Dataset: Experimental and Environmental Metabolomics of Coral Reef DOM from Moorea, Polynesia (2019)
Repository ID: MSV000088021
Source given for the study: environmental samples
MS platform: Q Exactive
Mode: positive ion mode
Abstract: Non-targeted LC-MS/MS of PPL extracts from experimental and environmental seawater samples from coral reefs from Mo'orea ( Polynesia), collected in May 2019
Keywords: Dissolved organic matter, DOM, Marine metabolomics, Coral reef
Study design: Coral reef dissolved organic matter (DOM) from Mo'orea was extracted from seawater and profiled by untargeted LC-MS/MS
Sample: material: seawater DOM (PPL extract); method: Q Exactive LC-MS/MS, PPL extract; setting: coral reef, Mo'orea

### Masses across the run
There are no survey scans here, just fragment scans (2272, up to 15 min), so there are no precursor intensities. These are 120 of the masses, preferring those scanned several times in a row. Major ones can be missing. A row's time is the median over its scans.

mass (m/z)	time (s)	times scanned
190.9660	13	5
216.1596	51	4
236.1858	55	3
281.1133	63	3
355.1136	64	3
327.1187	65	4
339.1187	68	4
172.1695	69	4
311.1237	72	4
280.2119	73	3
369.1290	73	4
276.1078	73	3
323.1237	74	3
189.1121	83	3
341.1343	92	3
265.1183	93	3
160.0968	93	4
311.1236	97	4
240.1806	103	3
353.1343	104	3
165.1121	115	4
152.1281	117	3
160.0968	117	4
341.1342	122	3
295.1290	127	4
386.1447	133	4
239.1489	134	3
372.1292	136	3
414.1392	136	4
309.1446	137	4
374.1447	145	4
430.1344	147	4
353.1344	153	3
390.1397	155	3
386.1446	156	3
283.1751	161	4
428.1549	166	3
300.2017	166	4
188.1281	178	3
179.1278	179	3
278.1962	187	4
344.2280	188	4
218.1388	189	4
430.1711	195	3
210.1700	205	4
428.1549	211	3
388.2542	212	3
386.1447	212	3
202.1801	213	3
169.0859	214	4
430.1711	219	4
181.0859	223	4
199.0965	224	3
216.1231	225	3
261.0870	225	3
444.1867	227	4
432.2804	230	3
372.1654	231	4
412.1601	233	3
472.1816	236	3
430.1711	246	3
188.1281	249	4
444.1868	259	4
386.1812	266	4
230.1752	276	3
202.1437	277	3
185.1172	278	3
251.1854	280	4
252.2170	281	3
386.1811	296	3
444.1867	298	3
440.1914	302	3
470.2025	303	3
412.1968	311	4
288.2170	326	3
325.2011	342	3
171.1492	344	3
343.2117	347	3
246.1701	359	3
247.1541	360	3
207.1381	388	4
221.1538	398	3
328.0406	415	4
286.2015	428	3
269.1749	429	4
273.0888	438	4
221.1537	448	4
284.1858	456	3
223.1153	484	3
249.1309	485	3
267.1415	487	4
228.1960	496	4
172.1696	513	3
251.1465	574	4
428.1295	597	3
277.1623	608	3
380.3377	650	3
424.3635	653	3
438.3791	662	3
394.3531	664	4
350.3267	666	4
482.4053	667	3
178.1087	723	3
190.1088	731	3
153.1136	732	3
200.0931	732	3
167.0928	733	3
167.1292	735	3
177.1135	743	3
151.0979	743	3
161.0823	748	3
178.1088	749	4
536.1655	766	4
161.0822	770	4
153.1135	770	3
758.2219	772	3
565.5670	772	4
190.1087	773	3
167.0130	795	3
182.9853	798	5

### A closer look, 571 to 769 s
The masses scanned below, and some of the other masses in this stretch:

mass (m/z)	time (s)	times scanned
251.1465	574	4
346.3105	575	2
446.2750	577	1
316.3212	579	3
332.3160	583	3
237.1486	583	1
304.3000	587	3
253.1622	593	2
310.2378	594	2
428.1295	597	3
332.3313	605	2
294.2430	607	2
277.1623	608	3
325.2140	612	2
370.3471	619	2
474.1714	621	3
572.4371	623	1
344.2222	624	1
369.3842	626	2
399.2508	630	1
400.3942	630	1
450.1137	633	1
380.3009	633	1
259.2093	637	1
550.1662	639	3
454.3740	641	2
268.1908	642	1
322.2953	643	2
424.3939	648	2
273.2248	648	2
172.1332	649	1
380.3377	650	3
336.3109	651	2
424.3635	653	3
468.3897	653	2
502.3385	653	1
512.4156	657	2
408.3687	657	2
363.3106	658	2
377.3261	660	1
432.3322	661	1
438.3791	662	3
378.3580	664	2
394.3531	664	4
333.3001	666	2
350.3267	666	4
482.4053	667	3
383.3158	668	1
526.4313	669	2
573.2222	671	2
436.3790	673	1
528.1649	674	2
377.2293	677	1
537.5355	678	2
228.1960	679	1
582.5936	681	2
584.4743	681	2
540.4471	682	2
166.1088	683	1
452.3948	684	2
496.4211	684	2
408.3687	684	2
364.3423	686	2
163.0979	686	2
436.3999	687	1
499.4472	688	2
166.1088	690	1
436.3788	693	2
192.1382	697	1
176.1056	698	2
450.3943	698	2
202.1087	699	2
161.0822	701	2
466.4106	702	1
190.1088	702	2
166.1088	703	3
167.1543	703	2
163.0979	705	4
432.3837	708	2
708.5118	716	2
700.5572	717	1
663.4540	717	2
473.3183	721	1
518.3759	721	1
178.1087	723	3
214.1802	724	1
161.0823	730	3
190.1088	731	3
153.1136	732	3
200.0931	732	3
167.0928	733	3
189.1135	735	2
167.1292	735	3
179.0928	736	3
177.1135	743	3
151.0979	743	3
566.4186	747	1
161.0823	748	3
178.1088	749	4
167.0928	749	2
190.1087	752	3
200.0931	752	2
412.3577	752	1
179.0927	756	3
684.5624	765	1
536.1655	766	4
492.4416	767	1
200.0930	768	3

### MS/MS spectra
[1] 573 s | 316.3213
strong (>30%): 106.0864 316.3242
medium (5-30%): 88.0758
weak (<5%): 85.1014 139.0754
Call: Formula candidates: C19H42NO2+ 0.74. Assuming C19H42NO2+: fragment formulas: 106.0864 C4H12NO2+, 88.0758 C4H10NO+, 85.1014 C6H13+. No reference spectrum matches.

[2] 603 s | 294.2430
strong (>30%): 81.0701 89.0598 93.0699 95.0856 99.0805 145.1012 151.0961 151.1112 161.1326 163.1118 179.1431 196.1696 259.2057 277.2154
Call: Ion formula C18H32NO2+; adduct and structure open.
Peak assignments: 81.0701: C6H9+; 93.0699: C7H9+; 95.0856: C7H11+; 99.0805: C6H11O+; 145.1012: C11H13+; 151.1112: C10H15O+; 161.1326: C12H17+; 163.1118: C11H15O+; 179.1431: C12H19O+; 196.1696: C12H22NO+ loss of C6H10O; 259.2057: C18H27O+ loss of H2O + NH3

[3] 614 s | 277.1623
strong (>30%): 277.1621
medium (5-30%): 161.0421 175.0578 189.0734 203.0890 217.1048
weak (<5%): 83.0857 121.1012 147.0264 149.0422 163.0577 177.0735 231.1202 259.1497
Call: Ion formula C17H25OS+; adduct and structure open.
Peak assignments: 83.0857: C6H11+; 121.1012: C9H13+; 147.0264: C9H7S+; 149.0422: C9H9S+; 161.0421: C10H9S+; 163.0577: C10H11S+; 175.0578: C11H11S+; 177.0735: C11H13S+; 189.0734: C12H13S+ loss of C5H12O; 203.0890: C13H15S+ loss of C4H10O; 217.1048: C14H17S+ loss of C3H8O; 231.1202: C15H19S+ loss of C2H6O; 277.1621: C17H25OS+ (precursor)

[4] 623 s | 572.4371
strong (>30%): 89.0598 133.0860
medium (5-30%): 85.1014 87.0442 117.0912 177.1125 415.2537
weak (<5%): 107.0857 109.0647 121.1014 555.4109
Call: Ion C28H62NO10+, likely [M+NH4]+ of C28H58O10; structure open. Class: Organooxygen compounds.
Ranked candidates for C28H58O10 [M+NH4]+: CCCCCCCCCCOCCOCCOCCOCCOCCOCCOCCOCCOCCO (46%); CC(C)CCCCCCCOCCOCCOCCOCCOCCOCCOCCOCCOCCO (5%); something else (49%)
Peak assignments: 85.1014: C6H13+; 87.0442: C4H7O2+; 89.0598: C4H9O2+; 107.0857: C8H11+; 109.0647: C7H9O+; 117.0912: C6H13O2+; 121.1014: C9H13+; 133.0860: C6H13O3+; 177.1125: C8H17O4+; 415.2537: C18H39O10+; 555.4109: C28H59O10+ loss of NH3

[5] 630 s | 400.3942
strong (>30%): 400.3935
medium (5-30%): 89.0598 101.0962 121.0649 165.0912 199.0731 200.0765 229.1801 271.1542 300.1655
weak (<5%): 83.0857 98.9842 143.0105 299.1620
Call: Fragments with one fitting formula: 165.0912 C10H13O2+, 121.0649 C8H9O+, 101.0962 C6H13O+, 89.0598 C4H9O2+, 83.0857 C6H11+. Possible markers: 89.0598 (polyethylene glycol unit). No formula scored well. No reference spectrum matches.

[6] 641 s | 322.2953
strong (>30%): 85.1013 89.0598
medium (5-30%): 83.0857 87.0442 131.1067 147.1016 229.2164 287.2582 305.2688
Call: Ion C17H40NO4+, likely [M+NH4]+ of C17H36O4; structure open.
Ranked candidates for C17H36O4 [M+NH4]+: CCCCCCCCCCOCCOCCOCC(C)O (in silico) (16%); something else (84%)
Peak assignments: 83.0857: C6H11+; 85.1013: C6H13+; 87.0442: C4H7O2+; 131.1067: C7H15O2+; 147.1016: C7H15O3+; 229.2164: C14H29O2+; 287.2582: C17H35O3+ loss of H2O + NH3; 305.2688: C17H37O4+ loss of NH3

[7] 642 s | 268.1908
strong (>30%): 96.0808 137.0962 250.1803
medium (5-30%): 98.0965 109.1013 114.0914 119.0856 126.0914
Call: Ion formula C15H26NO3+; adduct and structure open.
Ranked candidates for C15H25NO3 [M+H]+: 2-[1-[(2-oxoazepan-1-yl)methyl]cyclohexyl]acetic acid, O=C(O)CC1(CN2CCCCCC2=O)CCCCC1 (25%); something else (75%)
Peak assignments: 96.0808: C6H10N+; 98.0965: C6H12N+; 109.1013: C8H13+; 114.0914: C6H12NO+; 119.0856: C9H11+; 126.0914: C7H12NO+; 137.0962: C9H13O+; 250.1803: C15H24NO2+ loss of H2O

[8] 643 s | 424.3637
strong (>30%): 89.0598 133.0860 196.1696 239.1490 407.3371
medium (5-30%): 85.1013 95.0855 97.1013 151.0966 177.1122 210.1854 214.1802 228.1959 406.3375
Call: Ion formula C22H50NO6+; adduct and structure open.
Peak assignments: 85.1013: C6H13+; 95.0855: C7H11+; 97.1013: C7H13+; 151.0966: C6H15O4+; 196.1696: C12H22NO+; 210.1854: C13H24NO+; 214.1802: C12H24NO2+; 228.1959: C13H26NO2+; 239.1490: C10H23O6+; 407.3371: C22H47O6+ loss of NH3

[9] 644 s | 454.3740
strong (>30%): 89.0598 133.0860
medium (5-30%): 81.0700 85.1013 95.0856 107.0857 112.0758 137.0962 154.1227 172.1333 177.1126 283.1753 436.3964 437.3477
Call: Ion formula C23H52NO7+; adduct and structure open.
Peak assignments: 81.0700: C6H9+; 85.1013: C6H13+; 89.0598: C4H9O2+; 95.0856: C7H11+; 107.0857: C8H11+; 133.0860: C6H13O3+; 137.0962: C9H13O+; 154.1227: C9H16NO+; 172.1333: C9H18NO2+; 177.1126: C8H17O4+; 283.1753: C12H27O7+; 437.3477: C23H49O7+ loss of NH3

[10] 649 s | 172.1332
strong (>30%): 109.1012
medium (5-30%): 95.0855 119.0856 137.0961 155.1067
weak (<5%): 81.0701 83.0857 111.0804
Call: Ion formula C9H18NO2+; adduct and structure open.
Peak assignments: 81.0701: C6H9+ loss of C3H9NO2; 83.0857: C6H11+ loss of C3H7NO2; 95.0855: C7H11+ loss of C2H7NO2; 109.1012: C8H13+ loss of CH5NO2; 111.0804: C7H11O+ loss of C2H7NO; 119.0856: C9H11+ loss of 2 H2O + NH3; 137.0961: C9H13O+ loss of H2O + NH3; 155.1067: C9H15O2+ loss of NH3

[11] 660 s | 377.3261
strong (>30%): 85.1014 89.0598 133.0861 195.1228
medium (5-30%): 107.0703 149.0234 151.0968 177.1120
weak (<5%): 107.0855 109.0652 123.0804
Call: [M+H]+ of C21H44O5; a weak lead is 2-[2-[2-(2-tridecoxyethoxy)ethoxy]ethoxy]ethanol, CCCCCCCCCCCCCOCCOCCOCCOCCO or something close to it.
Peak assignments: 85.1014: C6H13+; 107.0703: C4H11O3+; 107.0855: C8H11+; 109.0652: C7H9O+; 123.0804: C8H11O+; 151.0968: C6H15O4+; 195.1228: C8H19O5+

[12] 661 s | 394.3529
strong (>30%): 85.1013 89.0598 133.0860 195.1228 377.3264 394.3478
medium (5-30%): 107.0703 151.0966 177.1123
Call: Comes out with scan 11, and together they fit one molecule, C21H44O5, as [M+H]+ there and [M+NH4]+ here. That would make the ion C21H48NO5+.
Ranked candidates for C21H44O5 [M+NH4]+: 2-[2-[2-(2-tridecoxyethoxy)ethoxy]ethoxy]ethanol, CCCCCCCCCCCCCOCCOCCOCCOCCO (13%); 2-[2-[2-(2-tridecan-7-yloxyethoxy)ethoxy]ethoxy]ethanol, CCCCCCC(CCCCCC)OCCOCCOCCOCCO (6%); CCCCCCCCCCCC(C)OCCOCCOCCOCCO (in silico) (4%); something else (77%)
Peak assignments: 85.1013: C6H13+; 107.0703: C4H11O3+; 151.0966: C6H15O4+; 195.1228: C8H19O5+; 377.3264: C21H45O5+ loss of NH3

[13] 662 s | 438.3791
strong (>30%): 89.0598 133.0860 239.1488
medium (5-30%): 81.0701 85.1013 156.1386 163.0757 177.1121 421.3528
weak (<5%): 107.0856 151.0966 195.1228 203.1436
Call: Ion C23H52NO6+, likely [M+NH4]+ of C23H48O6; structure open.
Peak assignments: 81.0701: C6H9+; 85.1013: C6H13+; 107.0856: C8H11+; 151.0966: C6H15O4+; 156.1386: C9H18NO+; 195.1228: C8H19O5+; 203.1436: C14H19O+; 239.1488: C10H23O6+; 421.3528: C23H49O6+ loss of NH3

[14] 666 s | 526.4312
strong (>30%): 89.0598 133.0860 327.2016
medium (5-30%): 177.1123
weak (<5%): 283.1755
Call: Ion C27H60NO8+, likely [M+NH4]+ of C27H56O8; structure open.
Ranked candidates for C27H56O8 [M+NH4]+: CCCCCCCCCCCCCOCCOCCOCCOCCOCCOCCOCCO (19%); CCCCCCCCCCCC(C)OCCOCCOCCOCCOCCOCCOCCO (in silico) (10%); something else (71%)
Peak assignments: 283.1755: C12H27O7+; 327.2016: C14H31O8+

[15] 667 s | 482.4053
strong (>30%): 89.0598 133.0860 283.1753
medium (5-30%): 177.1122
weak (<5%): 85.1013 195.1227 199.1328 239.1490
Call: Ion C25H56NO7+, likely [M+NH4]+ of C25H52O7; structure open.
Ranked candidates for C25H52O7 [M+NH4]+: CCCCCCCCCCCCCOCCOCCOCCOCCOCCOCCO (28%); CCCCCCCCCCCC(C)OCCOCCOCCOCCOCCOCCO (in silico) (6%); something else (66%)
Peak assignments: 85.1013: C6H13+; 195.1227: C8H19O5+; 199.1328: C11H19O3+; 239.1490: C10H23O6+; 283.1753: C12H27O7+

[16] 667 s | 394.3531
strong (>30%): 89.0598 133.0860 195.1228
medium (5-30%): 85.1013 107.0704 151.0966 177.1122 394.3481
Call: Comes out with scan 11, and the two masses fit one molecule, C21H44O5, as [M+H]+ there and [M+NH4]+ here. That would make the ion C21H48NO5+.
Ranked candidates for C21H44O5 [M+NH4]+: 2-[2-[2-(2-tridecoxyethoxy)ethoxy]ethoxy]ethanol, CCCCCCCCCCCCCOCCOCCOCCOCCO (13%); 2-[2-[2-(2-tridecan-7-yloxyethoxy)ethoxy]ethoxy]ethanol, CCCCCCC(CCCCCC)OCCOCCOCCOCCO (6%); CCCCCCCCCCCC(C)OCCOCCOCCOCCO (in silico) (4%); something else (77%)
Peak assignments: 85.1013: C6H13+; 107.0704: C4H11O3+; 151.0966: C6H15O4+; 195.1228: C8H19O5+

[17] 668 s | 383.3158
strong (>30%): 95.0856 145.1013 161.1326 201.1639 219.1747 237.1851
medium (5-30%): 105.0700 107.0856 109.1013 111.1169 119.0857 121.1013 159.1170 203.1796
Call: Best ion formula, uncertain: C23H43O4+.
Peak assignments: 95.0856: C7H11+; 105.0700: C8H9+; 107.0856: C8H11+; 109.1013: C8H13+; 111.1169: C8H15+; 119.0857: C9H11+; 121.1013: C9H13+; 145.1013: C11H13+; 159.1170: C12H15+; 161.1326: C12H17+; 201.1639: C15H21+; 203.1796: C15H23+; 237.1851: C15H25O2+

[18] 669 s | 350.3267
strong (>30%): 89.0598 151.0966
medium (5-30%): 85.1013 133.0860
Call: Ion C19H44NO4+, likely [M+NH4]+ of C19H40O4; structure open. Class: Organooxygen compounds.
Ranked candidates for C19H40O4 [M+NH4]+: 2-[2-(2-tridecoxyethoxy)ethoxy]ethanol, CCCCCCCCCCCCCOCCOCCOCCO (50%); 2-[2-(2-tridecan-2-yloxyethoxy)ethoxy]ethanol, CCCCCCCCCCCC(C)OCCOCCOCCO (9%); something else (41%)
Peak assignments: 85.1013: C6H13+; 151.0966: C6H15O4+

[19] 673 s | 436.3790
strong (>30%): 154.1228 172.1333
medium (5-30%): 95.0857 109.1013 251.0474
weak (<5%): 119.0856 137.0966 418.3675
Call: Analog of FA 18:1 amide of gamma-aminobutyric acid; mass difference +68.0626, +C5H8. That gives C27H49NO3 ([M+H]+). The scaffold is a hypothesis.
Peak assignments: 95.0857: C7H11+; 109.1013: C8H13+; 154.1228: C9H16NO+; 172.1333: C9H18NO2+

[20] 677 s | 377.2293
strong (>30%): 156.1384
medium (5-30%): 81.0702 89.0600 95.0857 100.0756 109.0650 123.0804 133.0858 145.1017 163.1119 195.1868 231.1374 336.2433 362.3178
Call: Fragments with one fitting formula: 163.1119 C11H15O+, 156.1384 C9H18NO+, 145.1017 C11H13+, 133.0858 C6H13O3+, 123.0804 C8H11O+, 109.0650 C7H9O+, 100.0756 C5H10NO+, 95.0857 C7H11+, 89.0600 C4H9O2+, 81.0702 C6H9+. Possible markers: 89.0600 (polyethylene glycol unit). No formula scored well. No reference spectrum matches.

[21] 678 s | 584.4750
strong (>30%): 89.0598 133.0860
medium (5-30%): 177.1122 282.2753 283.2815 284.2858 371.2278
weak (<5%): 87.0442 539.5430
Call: Ion C30H66NO9+, likely [M+NH4]+ of C30H62O9; structure open.
Ranked candidates for C30H62O9 [M+NH4]+: CCCCCCCCCCCCCCOCCOCCOCCOCCOCCOCCOCCOCCO (59%); something else (41%)
Peak assignments: 87.0442: C4H7O2+; 89.0598: C4H9O2+; 133.0860: C6H13O3+; 177.1122: C8H17O4+; 371.2278: C16H35O9+

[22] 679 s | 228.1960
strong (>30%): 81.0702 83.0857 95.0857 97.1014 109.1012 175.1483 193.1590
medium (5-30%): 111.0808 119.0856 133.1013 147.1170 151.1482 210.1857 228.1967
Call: Ion formula C13H26NO2+; adduct and structure open. Class: Fatty Acyls.
Peak assignments: 81.0702: C6H9+; 83.0857: C6H11+; 95.0857: C7H11+; 97.1014: C7H13+; 109.1012: C8H13+; 111.0808: C7H11O+; 119.0856: C9H11+; 133.1013: C10H13+; 147.1170: C11H15+; 151.1482: C11H19+ loss of C2H7NO2; 175.1483: C13H19+ loss of 2 H2O + NH3; 193.1590: C13H21O+ loss of H2O + NH3; 210.1857: C13H24NO+ loss of H2O; 228.1967: C13H26NO2+ (precursor)

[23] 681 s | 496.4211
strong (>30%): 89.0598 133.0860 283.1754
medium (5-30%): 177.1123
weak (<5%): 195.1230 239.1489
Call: Ion C26H58NO7+, likely [M+NH4]+ of C26H54O7; structure open. Class: Organooxygen compounds.
Peak assignments: 195.1230: C8H19O5+; 239.1489: C10H23O6+; 283.1754: C12H27O7+

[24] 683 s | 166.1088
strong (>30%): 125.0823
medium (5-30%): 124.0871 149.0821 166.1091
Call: Ion formula C7H12N5+; adduct and structure open.
Peak assignments: 124.0871: C6H10N3+ loss of CH2N2; 125.0823: C5H9N4+ loss of C2H3N; 149.0821: C7H9N4+ loss of NH3; 166.1091: C7H12N5+ (precursor)

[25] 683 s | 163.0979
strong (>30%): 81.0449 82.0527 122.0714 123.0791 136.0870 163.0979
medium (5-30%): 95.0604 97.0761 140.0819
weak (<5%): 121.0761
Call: Ion formula C8H11N4+; adduct and structure open.
Peak assignments: 81.0449: C4H5N2+ loss of C4H6N2; 95.0604: C5H7N2+ loss of C3H4N2; 97.0761: C5H9N2+ loss of C3H2N2; 121.0761: C7H9N2+ loss of CH2N2; 122.0714: C6H8N3+ loss of C2H3N; 123.0791: C6H9N3+•; 136.0870: C7H10N3+ loss of HCN; 163.0979: C8H11N4+ (precursor)

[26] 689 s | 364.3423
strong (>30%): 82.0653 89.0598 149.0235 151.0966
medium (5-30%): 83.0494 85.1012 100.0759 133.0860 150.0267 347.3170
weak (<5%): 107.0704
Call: Ion formula C20H46NO4+; adduct and structure open. Class: Organooxygen compounds.
Peak assignments: 83.0494: C5H7O+; 85.1012: C6H13+; 107.0704: C4H11O3+; 151.0966: C6H15O4+

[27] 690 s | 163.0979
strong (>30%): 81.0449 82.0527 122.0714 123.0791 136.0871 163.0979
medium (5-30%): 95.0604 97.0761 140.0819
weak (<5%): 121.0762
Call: Ion formula C8H11N4+; adduct and structure open.
Peak assignments: 81.0449: C4H5N2+ loss of C4H6N2; 95.0604: C5H7N2+ loss of C3H4N2; 97.0761: C5H9N2+ loss of C3H2N2; 121.0762: C7H9N2+ loss of CH2N2; 122.0714: C6H8N3+ loss of C2H3N; 123.0791: C6H9N3+•; 136.0871: C7H10N3+ loss of HCN; 163.0979: C8H11N4+ (precursor)

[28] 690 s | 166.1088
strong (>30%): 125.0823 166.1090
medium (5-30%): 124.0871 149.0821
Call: Ion formula C7H12N5+; adduct and structure open.
Peak assignments: 124.0871: C6H10N3+ loss of CH2N2; 125.0823: C5H9N4+ loss of C2H3N; 149.0821: C7H9N4+ loss of NH3; 166.1090: C7H12N5+ (precursor)

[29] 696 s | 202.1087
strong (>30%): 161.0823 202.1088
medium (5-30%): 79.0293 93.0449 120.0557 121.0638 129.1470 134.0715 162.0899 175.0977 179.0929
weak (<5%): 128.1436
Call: Ion formula C10H12N5+; adduct and structure open.
Peak assignments: 79.0293: C4H3N2+; 93.0449: C5H5N2+; 120.0557: C6H6N3+ loss of C4H6N2; 134.0715: C7H8N3+ loss of C3H4N2; 161.0823: C8H9N4+ loss of C2H3N; 175.0977: C9H11N4+ loss of HCN; 202.1088: C10H12N5+ (precursor)

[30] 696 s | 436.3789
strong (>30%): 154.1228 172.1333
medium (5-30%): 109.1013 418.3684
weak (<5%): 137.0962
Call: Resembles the [M+H]+ spectrum of FA 18:1 amide of gamma-aminobutyric acid (m/z 368.3159); the precursor differs by +C5H8. Ion C27H50NO3+, neutral C27H49NO3. The formula is firmer than the structure.
Peak assignments: 109.1013: C8H13+; 137.0962: C9H13O+; 154.1228: C9H16NO+; 172.1333: C9H18NO2+

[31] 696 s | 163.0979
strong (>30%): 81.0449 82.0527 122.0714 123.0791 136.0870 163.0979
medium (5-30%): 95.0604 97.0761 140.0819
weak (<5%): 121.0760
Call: Ion formula C8H11N4+; adduct and structure open.
Peak assignments: 81.0449: C4H5N2+ loss of C4H6N2; 95.0604: C5H7N2+ loss of C3H4N2; 97.0761: C5H9N2+ loss of C3H2N2; 121.0760: C7H9N2+ loss of CH2N2; 122.0714: C6H8N3+ loss of C2H3N; 123.0791: C6H9N3+•; 136.0870: C7H10N3+ loss of HCN; 163.0979: C8H11N4+ (precursor)

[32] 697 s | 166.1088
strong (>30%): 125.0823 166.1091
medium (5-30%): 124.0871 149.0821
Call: Ion formula C7H12N5+; adduct and structure open.
Peak assignments: 124.0871: C6H10N3+ loss of CH2N2; 125.0823: C5H9N4+ loss of C2H3N; 149.0821: C7H9N4+ loss of NH3; 166.1091: C7H12N5+ (precursor)

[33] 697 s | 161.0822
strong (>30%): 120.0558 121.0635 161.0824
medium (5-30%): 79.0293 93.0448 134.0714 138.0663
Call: Ion formula C8H9N4+; adduct and structure open.
Peak assignments: 79.0293: C4H3N2+ loss of C4H6N2; 93.0448: C5H5N2+ loss of C3H4N2; 120.0558: C6H6N3+ loss of C2H3N; 121.0635: C6H7N3+•; 134.0714: C7H8N3+ loss of HCN; 161.0824: C8H9N4+ (precursor)

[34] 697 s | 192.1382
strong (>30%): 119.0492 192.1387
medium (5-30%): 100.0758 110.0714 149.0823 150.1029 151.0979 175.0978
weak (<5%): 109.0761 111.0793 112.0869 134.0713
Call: Ion formula C12H18NO+; adduct and structure open.
Peak assignments: 100.0758: C5H10NO+ loss of C7H8; 119.0492: C8H7O+ loss of C4H11N; 192.1387: C12H18NO+ (precursor)

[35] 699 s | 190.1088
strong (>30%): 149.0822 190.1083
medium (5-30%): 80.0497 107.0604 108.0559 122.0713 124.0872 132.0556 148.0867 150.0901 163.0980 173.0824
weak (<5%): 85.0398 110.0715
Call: Ion formula C9H12N5+; adduct and structure open.
Peak assignments: 80.0497: C5H6N+; 107.0604: C6H7N2+ loss of C3H5N3; 108.0559: C5H6N3+ loss of C4H6N2; 110.0715: C5H8N3+ loss of C4H4N2; 122.0713: C6H8N3+ loss of C3H4N2; 124.0872: C6H10N3+ loss of C3H2N2; 132.0556: C7H6N3+ loss of C2H6N2; 148.0867: C8H10N3+ loss of CH2N2; 149.0822: C7H9N4+ loss of C2H3N; 163.0980: C8H11N4+ loss of HCN; 173.0824: C9H9N4+ loss of NH3; 190.1083: C9H12N5+ (precursor)

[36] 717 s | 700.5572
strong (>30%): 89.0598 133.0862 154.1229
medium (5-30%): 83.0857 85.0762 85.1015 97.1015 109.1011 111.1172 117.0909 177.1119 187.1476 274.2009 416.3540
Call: Ion formula C36H78NO11+; adduct and structure open.
Peak assignments: 83.0857: C6H11+; 85.1015: C6H13+; 89.0598: C4H9O2+; 97.1015: C7H13+; 109.1011: C8H13+; 111.1172: C8H15+; 117.0909: C6H13O2+; 133.0862: C6H13O3+; 154.1229: C9H16NO+; 177.1119: C8H17O4+; 187.1476: C14H19+; 274.2009: C14H28NO4+

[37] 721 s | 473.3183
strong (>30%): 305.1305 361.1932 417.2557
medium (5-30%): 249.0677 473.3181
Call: Ion C29H46O3P+, likely [M+H]+ of C29H45O3P; structure open.
Ranked candidates for C29H45O3P [M+H]+: CC(C)(C)c1ccc(OP(C)(=O)Oc2ccc(C(C)(C)C)cc2C(C)(C)C)c(C(C)(C)C)c1 (25%); bis(2,4-ditert-butylphenyl) methyl phosphite, COP(Oc1ccc(C(C)(C)C)cc1C(C)(C)C)Oc1ccc(C(C)(C)C)cc1C(C)(C)C (14%); Cc1cc(C(C)(C)C)c(OP(O)Oc2ccc(C(C)(C)C)cc2C(C)(C)C)c(C(C)(C)C)c1 (11%); something else (50%)
Peak assignments: 249.0677: C13H14O3P+; 305.1305: C17H22O3P+; 361.1932: C21H30O3P+; 417.2557: C25H38O3P+ loss of C4H8; 473.3181: C29H46O3P+ (precursor)

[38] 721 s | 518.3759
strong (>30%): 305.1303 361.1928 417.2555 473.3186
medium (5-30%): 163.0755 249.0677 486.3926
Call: Precursor loses C2H7N to 473.3186. Formula candidates: C31H53NO3P+ 0.60. Top candidate: [M+H]+ of C31H52NO3P. Assuming C31H53NO3P+: assigned product ions: 473.3186 C29H46O3P+, 417.2555 C25H38O3P+, 361.1928 C21H30O3P+, 305.1303 C17H22O3P+, 249.0677 C13H14O3P+. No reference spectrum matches.

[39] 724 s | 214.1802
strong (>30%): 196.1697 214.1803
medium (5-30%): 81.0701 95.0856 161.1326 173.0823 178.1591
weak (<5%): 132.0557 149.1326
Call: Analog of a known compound (CCCC(C)CC(CN)CC(=O)O); mass difference +26.0157, +C2H2. That gives C12H23NO2 ([M+H]+). The scaffold is a hypothesis.
Peak assignments: 81.0701: C6H9+; 95.0856: C7H11+; 161.1326: C12H17+ loss of 2 H2O + NH3; 178.1591: C12H20N+ loss of 2 H2O; 196.1697: C12H22NO+ loss of H2O; 214.1803: C12H24NO2+ (precursor)

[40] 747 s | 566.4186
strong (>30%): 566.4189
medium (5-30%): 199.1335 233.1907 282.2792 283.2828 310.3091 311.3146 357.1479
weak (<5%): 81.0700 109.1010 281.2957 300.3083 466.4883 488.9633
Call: Fragments with one fitting formula: 109.1010 C8H13+, 81.0700 C6H9+. No formula scored well. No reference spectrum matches.

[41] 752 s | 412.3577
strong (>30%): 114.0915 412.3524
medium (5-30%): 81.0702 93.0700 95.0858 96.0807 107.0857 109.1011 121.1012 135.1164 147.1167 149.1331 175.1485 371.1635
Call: Formula candidates: C28H46NO+ 0.82. Top candidate: [M+H]+ of C28H45NO. Assuming C28H46NO+: assigned ions: 175.1485 C13H19+, 149.1331 C11H17+, 147.1167 C11H15+, 135.1164 C10H15+, 121.1012 C9H13+, 114.0915 C6H12NO+, 109.1011 C8H13+, 107.0857 C8H11+, 96.0807 C6H10N+, 95.0858 C7H11+, 93.0700 C7H9+, 81.0702 C6H9+. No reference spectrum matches.

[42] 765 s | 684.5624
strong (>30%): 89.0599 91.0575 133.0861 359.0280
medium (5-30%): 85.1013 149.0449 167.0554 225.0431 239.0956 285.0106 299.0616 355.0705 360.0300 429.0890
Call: [M+NH4]+ of C36H74O10; a weak lead is CCCCCCCCCCCCCCCCCCOCCOCCOCCOCCOCCOCCOCCOCCOCCO or something close to it.

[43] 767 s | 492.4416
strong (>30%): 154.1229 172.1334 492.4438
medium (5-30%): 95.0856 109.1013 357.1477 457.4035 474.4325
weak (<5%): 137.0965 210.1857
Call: Best ion formula, uncertain: C31H58NO3+.
Peak assignments: 95.0856: C7H11+; 109.1013: C8H13+; 137.0965: C9H13O+; 154.1229: C9H16NO+; 172.1334: C9H18NO2+; 210.1857: C13H24NO+; 457.4035: C31H53O2+ loss of H2O + NH3; 492.4438: C31H58NO3+ (precursor)

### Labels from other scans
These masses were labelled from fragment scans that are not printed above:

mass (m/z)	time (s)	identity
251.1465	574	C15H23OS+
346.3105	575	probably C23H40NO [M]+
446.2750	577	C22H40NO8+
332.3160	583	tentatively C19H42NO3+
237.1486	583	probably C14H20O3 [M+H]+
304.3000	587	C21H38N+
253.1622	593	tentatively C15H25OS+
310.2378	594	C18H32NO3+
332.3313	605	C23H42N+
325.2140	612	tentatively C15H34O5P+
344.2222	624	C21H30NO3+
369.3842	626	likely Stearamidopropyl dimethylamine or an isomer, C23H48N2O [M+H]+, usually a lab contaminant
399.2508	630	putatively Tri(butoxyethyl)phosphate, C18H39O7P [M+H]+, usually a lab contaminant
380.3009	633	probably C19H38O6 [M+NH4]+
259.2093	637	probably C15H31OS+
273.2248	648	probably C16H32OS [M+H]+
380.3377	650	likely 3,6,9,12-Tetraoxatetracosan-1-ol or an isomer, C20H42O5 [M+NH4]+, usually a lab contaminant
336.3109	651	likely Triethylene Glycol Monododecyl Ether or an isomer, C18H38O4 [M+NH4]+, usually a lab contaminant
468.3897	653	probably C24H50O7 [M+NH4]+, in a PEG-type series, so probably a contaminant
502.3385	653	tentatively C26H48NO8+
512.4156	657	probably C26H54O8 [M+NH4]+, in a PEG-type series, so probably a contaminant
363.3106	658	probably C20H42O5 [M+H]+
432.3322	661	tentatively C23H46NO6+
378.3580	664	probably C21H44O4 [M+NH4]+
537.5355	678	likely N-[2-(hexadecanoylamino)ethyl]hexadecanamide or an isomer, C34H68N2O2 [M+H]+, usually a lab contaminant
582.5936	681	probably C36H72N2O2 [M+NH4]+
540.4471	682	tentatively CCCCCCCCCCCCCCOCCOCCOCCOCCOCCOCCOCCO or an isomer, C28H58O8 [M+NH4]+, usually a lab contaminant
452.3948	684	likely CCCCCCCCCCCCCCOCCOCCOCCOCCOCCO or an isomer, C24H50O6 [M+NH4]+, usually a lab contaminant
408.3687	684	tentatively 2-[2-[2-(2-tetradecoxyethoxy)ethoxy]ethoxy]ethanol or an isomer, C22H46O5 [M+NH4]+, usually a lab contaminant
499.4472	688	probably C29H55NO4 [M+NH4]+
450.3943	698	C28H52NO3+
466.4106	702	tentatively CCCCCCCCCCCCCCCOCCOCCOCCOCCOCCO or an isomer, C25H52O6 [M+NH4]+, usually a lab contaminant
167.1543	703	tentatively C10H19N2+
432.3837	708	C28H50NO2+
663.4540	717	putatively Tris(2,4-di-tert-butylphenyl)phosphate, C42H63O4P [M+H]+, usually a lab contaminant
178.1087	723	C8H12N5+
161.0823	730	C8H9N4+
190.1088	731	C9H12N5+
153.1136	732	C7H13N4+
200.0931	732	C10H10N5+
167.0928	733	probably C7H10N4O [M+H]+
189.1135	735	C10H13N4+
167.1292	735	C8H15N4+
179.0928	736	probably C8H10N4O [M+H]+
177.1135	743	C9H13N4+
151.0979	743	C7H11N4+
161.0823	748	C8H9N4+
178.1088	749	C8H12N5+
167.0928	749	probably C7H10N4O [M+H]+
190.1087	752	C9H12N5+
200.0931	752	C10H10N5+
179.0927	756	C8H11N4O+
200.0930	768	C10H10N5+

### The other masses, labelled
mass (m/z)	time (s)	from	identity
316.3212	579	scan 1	unlabelled
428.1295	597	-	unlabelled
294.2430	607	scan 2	C18H32NO2+
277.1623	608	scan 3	C17H25OS+
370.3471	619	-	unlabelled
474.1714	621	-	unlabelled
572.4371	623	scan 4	probably C28H58O10 [M+NH4]+
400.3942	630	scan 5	unlabelled
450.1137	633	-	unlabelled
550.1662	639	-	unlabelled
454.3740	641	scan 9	C23H52NO7+
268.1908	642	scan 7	C15H26NO3+
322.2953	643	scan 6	probably C17H36O4 [M+NH4]+
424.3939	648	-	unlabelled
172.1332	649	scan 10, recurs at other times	C9H18NO2+ (perhaps background, or a peak's tail)
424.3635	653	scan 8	C22H50NO6+, in a PEG-type series, so probably a contaminant
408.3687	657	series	likely a PEG-type polymer or detergent, in a series with steps of C2H4O
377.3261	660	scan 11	tentatively 2-[2-[2-(2-tridecoxyethoxy)ethoxy]ethoxy]ethanol or an isomer, C21H44O5 [M+H]+, usually a lab contaminant
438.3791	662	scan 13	probably C23H48O6 [M+NH4]+, in a PEG-type series, so probably a contaminant
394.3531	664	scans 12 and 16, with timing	probably [M+NH4]+ of the molecule that gives 377.3261 (C21H44O5), usually a lab contaminant
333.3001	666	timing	probably [M+H]+ of the molecule that gives 350.3267 (C19H40O4), in a PEG-type series, so probably a contaminant
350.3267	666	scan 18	probably C19H40O4 [M+NH4]+, in a PEG-type series, so probably a contaminant
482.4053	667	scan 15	probably C25H52O7 [M+NH4]+, in a PEG-type series, so probably a contaminant
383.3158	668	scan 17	tentatively C23H43O4+
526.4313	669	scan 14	probably C27H56O8 [M+NH4]+, in a PEG-type series, so probably a contaminant
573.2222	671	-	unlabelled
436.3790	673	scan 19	probably C27H49NO3 [M+H]+
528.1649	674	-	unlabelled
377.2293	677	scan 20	unlabelled
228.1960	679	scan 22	C13H26NO2+
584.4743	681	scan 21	probably C30H62O9 [M+NH4]+, in a PEG-type series, so probably a contaminant
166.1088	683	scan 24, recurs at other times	C7H12N5+ (perhaps background, or a peak's tail)
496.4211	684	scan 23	probably C26H54O7 [M+NH4]+, in a PEG-type series, so probably a contaminant
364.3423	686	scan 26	C20H46NO4+, in a PEG-type series, so probably a contaminant
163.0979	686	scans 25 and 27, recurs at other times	C8H11N4+ (perhaps background, or a peak's tail)
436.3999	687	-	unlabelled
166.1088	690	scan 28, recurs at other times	C7H12N5+ (perhaps background, or a peak's tail)
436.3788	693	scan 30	probably C27H49NO3 [M+H]+
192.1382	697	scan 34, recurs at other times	C12H18NO+ (perhaps background, or a peak's tail)
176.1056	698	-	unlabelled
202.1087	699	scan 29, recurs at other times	C10H12N5+ (perhaps background, or a peak's tail)
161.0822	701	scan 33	C8H9N4+
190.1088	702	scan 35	C9H12N5+
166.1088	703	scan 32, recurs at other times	C7H12N5+ (perhaps background, or a peak's tail)
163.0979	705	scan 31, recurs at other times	C8H11N4+ (perhaps background, or a peak's tail)
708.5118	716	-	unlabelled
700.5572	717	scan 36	C36H78NO11+
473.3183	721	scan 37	probably C29H45O3P [M+H]+
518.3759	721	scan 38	unlabelled
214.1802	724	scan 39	probably C12H23NO2 [M+H]+
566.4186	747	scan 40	unlabelled
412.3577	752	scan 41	unlabelled
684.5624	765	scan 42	tentatively CCCCCCCCCCCCCCCCCCOCCOCCOCCOCCOCCOCCOCCOCCOCCO or an isomer, C36H74O10 [M+NH4]+, usually a lab contaminant
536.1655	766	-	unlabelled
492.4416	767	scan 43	tentatively C31H58NO3+

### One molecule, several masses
- At 660 s, 2 masses probably come from one molecule, tentatively 2-[2-[2-(2-tridecoxyethoxy)ethoxy]ethoxy]ethanol or an isomer (C21H44O5), usually a lab contaminant: 377.3261 [M+H]+ and 394.3531 [M+NH4]+.
- At 666 s, 2 masses probably come from one molecule, C19H40O4, in a PEG-type series, so probably a contaminant: 350.3267 [M+NH4]+ and 333.3001 [M+H]+.